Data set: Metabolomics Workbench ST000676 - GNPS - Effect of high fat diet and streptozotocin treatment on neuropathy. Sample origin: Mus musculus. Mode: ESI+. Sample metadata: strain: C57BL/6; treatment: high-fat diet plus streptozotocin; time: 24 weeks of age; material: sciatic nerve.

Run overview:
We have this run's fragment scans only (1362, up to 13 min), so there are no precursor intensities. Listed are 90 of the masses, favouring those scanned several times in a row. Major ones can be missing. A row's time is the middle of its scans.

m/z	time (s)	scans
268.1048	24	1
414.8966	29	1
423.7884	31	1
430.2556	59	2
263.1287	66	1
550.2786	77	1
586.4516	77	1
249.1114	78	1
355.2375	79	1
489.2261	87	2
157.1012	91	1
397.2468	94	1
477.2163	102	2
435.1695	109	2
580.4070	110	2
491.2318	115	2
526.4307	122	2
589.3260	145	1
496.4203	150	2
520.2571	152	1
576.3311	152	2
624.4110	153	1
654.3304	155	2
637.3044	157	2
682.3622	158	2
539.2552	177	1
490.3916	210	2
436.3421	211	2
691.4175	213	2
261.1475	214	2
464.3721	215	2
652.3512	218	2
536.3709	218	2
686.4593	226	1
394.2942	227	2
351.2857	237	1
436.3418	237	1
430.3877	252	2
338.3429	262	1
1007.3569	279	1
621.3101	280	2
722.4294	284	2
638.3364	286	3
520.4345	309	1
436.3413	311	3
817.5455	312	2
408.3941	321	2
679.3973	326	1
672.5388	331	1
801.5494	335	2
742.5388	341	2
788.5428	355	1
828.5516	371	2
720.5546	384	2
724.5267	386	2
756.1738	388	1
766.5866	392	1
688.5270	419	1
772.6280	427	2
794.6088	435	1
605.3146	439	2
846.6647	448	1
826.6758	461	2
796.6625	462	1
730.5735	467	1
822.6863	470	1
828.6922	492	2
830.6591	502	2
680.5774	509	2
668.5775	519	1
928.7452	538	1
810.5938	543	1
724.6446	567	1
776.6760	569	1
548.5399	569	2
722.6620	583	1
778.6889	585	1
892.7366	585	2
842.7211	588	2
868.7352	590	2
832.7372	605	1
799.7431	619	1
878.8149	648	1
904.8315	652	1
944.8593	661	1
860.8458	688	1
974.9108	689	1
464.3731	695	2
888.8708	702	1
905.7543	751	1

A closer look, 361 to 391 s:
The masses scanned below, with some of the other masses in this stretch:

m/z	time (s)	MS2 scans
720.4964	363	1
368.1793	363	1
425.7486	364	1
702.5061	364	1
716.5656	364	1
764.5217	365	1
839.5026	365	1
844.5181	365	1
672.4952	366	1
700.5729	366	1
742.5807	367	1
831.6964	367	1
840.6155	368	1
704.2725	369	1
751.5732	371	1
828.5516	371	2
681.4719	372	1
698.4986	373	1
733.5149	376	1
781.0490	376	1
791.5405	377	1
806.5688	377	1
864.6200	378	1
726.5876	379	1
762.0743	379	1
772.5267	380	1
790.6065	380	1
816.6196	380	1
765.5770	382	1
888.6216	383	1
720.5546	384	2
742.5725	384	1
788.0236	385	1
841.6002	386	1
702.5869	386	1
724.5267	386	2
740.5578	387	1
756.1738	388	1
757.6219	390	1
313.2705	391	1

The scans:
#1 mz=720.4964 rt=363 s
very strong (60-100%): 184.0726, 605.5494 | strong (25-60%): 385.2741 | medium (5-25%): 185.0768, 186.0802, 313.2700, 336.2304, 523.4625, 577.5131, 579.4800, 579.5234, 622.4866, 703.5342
Neutral losses: C2H8NO4P to 579.4800. Assigned product ions: 385.2741 C25H37O3+, 184.0726 C5H15NO4P+. Ion formula C41H71NO7P+; adduct and structure open.

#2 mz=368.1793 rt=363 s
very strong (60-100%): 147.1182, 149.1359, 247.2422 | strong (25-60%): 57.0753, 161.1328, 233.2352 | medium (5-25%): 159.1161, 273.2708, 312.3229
By mass alone: 161.1328 C12H17+, 159.1161 C12H15+.

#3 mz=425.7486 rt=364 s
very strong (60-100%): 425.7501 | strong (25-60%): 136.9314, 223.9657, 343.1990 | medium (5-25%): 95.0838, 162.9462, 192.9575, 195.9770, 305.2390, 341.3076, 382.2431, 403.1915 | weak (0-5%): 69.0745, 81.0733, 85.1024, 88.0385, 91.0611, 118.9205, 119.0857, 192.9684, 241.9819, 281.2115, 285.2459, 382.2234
Likely inorganic or metal-containing ion. This scan alone may not settle the call.

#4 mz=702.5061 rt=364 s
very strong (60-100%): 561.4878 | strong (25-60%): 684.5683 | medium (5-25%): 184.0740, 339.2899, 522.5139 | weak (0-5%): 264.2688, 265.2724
Ion formula C38H73NO8P+; adduct and structure open. Class: Glycerophospholipids.

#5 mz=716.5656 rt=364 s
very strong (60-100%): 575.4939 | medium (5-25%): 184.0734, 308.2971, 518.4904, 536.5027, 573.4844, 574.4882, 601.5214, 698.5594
Ion formula C40H78NO9+; adduct and structure open. This scan alone may not settle the call.

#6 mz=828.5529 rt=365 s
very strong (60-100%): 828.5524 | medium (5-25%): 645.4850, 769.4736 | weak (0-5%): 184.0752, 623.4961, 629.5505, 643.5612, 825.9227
C46H80NNaO8P+; most likely C46H80NO8P as [M+Na]+. No structure assigned. Class: Glycerophospholipids.

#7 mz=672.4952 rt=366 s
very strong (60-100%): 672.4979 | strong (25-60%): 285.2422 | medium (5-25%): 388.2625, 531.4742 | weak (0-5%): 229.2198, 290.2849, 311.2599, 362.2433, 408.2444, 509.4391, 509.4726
Neutral losses: C2H8NO4P to 531.4742. A weak lead: PE O-32:3, C37H70NO7P, [M+H]+.

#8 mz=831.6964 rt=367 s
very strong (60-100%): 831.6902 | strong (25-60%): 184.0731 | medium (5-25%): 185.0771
C47H96N2O7P+; most likely C47H95N2O7P as [M+H]+. No structure assigned. This scan alone may not settle the call.

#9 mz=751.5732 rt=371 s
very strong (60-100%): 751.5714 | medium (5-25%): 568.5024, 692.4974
Neutral losses: C3H9N to 692.4974. C41H81N2NaO6P+; most likely C41H81N2O6P as [M+Na]+. No structure assigned.

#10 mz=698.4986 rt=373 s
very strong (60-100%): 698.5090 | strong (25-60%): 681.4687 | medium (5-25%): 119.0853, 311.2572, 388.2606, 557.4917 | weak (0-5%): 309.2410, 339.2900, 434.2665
Candidate ion formulas, none certain: C42H68NO7+, score 0.84. Assuming C42H68NO7+: fragment formulas: 681.4687 C42H65O7+, 557.4917 C37H65O3+, 339.2900 C21H39O3+, 311.2572 C19H35O3+, 309.2410 C19H33O3+, 119.0853 C9H11+.

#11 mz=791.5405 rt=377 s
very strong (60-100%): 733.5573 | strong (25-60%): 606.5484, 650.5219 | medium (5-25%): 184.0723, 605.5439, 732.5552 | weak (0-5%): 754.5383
Neutral losses: C2H8NO4P to 650.5219. Tentative composition C45H77NO8P+. The selected precursor is its M+1 isotope peak.

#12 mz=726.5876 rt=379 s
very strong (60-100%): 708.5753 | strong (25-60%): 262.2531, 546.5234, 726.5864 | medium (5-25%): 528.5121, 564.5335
Neutral losses: H2O to 708.5753, C6H12O6 to 546.5234. A weak lead: HexCer 36:2;O2, C42H79NO8, [M+H]+.

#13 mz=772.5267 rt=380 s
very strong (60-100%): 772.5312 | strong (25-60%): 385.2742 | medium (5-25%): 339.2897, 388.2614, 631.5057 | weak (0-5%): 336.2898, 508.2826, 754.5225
[M+H]+ of C45H74NO7P. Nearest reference: PE O-40:9; the fit is partial. Sum composition; the individual chains are not resolved.

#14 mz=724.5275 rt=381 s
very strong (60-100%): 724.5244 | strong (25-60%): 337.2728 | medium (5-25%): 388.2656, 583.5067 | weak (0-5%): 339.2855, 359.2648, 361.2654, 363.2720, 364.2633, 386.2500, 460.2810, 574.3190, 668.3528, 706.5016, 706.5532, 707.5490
Ion formula C41H75NO7P+; adduct and structure open.

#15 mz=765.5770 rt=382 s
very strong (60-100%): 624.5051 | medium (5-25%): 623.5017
Tentative composition C43H83NaO7P+. Another ion of the same compound would help confirm this.

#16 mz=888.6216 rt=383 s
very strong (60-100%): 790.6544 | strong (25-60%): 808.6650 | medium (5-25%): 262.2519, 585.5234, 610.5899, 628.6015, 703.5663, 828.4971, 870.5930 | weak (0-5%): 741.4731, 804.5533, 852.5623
Neutral losses: SO3 to 808.6650. A weak lead: SHexCer 42:3;O2, C48H89NO11S, [M+H]+.

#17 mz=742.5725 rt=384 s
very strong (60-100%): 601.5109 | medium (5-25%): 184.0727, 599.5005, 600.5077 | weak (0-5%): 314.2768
C42H81NO7P+; most likely C42H80NO7P as [M+H]+. No structure assigned. Class: Glycerophospholipids. This scan alone may not settle the call.

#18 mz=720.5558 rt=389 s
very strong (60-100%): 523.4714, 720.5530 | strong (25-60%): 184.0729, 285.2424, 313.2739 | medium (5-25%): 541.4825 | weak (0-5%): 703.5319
[M+H]+ of PC 31:0, C39H78NO8P (rule-based lipid annotation).

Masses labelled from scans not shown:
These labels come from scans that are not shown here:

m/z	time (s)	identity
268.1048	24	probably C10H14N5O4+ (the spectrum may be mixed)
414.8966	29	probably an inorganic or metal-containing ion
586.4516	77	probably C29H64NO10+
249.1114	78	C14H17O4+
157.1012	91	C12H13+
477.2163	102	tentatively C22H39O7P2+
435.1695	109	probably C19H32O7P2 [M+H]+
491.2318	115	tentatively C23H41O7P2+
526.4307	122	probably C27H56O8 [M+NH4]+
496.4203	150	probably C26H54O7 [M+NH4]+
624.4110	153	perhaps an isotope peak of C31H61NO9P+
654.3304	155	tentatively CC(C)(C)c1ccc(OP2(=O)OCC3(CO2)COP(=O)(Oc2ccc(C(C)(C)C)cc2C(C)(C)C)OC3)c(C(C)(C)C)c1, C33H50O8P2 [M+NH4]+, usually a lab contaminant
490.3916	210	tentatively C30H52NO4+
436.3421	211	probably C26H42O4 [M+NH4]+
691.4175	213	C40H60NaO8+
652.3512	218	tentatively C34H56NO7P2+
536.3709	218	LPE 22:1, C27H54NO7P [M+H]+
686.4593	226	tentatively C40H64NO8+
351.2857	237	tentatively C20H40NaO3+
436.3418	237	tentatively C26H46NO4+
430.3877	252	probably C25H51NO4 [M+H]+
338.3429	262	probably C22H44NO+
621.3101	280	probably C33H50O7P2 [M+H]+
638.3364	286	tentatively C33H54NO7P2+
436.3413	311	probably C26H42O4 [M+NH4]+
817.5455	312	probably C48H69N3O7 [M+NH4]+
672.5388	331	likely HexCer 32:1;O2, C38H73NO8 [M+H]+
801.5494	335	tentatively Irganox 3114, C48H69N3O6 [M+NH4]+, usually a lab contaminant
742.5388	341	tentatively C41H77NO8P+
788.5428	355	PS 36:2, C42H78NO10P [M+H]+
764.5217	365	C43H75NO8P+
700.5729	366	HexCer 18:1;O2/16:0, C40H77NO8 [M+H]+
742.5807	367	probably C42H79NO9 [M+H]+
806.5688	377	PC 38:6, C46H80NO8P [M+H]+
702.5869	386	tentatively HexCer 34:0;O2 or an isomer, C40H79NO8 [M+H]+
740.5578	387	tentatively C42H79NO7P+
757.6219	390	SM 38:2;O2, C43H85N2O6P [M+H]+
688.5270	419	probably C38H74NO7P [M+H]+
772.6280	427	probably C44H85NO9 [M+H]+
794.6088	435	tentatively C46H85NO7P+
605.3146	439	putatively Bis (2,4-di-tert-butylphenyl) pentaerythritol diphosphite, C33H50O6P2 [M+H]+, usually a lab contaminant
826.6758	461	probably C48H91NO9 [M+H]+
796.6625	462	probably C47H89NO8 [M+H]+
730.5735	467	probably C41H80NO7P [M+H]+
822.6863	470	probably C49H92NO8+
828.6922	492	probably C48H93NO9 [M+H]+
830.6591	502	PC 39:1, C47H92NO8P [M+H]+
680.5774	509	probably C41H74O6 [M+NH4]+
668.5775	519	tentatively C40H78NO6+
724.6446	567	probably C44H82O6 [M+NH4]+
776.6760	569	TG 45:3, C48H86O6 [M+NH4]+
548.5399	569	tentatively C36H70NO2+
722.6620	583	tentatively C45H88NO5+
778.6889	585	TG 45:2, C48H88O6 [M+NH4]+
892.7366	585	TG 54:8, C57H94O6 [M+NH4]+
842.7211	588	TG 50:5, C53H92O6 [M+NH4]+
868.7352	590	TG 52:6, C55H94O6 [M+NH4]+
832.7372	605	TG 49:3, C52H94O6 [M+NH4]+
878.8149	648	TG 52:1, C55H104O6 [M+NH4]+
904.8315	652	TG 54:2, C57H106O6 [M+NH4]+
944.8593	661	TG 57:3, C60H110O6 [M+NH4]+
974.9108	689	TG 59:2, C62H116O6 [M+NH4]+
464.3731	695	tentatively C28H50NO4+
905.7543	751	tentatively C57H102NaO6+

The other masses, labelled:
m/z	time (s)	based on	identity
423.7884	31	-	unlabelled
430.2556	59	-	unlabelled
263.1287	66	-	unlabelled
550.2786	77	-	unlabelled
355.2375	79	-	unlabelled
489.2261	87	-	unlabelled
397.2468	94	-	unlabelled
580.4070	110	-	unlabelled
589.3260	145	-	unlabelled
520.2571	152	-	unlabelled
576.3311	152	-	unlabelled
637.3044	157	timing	probably [M+H]+ of the molecule that gives 654.3304 (C33H50O8P2), usually a lab contaminant
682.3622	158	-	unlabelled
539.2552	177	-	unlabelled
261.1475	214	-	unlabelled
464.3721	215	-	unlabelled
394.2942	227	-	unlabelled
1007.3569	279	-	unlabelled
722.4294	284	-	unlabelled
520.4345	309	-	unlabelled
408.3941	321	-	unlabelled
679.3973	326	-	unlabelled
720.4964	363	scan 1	probably C41H71NO7P+
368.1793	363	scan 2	unlabelled
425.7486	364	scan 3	probably an inorganic or metal-containing ion
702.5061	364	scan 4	C38H73NO8P+
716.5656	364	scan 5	probably C40H78NO9+
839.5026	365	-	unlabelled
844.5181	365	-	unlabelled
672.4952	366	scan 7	tentatively PE O-32:3, C37H70NO7P [M+H]+
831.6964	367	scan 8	probably C47H95N2O7P [M+H]+
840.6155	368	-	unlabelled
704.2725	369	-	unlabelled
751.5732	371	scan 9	probably C41H81N2O6P [M+Na]+
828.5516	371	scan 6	probably C46H80NO8P [M+Na]+
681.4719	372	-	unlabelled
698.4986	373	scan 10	unlabelled
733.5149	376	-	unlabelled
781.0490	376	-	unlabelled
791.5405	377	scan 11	perhaps an isotope peak of C45H77NO8P+
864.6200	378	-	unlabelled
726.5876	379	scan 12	tentatively HexCer 36:2;O2, C42H79NO8 [M+H]+
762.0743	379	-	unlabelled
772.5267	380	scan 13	tentatively PE O-40:9 or an isomer, C45H74NO7P [M+H]+
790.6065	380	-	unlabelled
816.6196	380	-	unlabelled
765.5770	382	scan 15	tentatively C43H83NaO7P+
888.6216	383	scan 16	tentatively SHexCer 42:3;O2, C48H89NO11S [M+H]+
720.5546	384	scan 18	PC 31:0, C39H78NO8P [M+H]+
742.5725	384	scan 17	probably C42H80NO7P [M+H]+
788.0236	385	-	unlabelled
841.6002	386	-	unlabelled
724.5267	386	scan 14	C41H75NO7P+
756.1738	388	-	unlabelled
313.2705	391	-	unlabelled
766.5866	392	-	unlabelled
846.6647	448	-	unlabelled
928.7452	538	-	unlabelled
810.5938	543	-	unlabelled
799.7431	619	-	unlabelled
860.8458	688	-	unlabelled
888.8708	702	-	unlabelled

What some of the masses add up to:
- At 155 s, 2 masses probably come from one molecule, tentatively CC(C)(C)c1ccc(OP2(=O)OCC3(CO2)COP(=O)(Oc2ccc(C(C)(C)C)cc2C(C)(C)C)OC3)c(C(C)(C)C)c1 (C33H50O8P2), usually a lab contaminant: 654.3304 [M+NH4]+ and 637.3044 [M+H]+.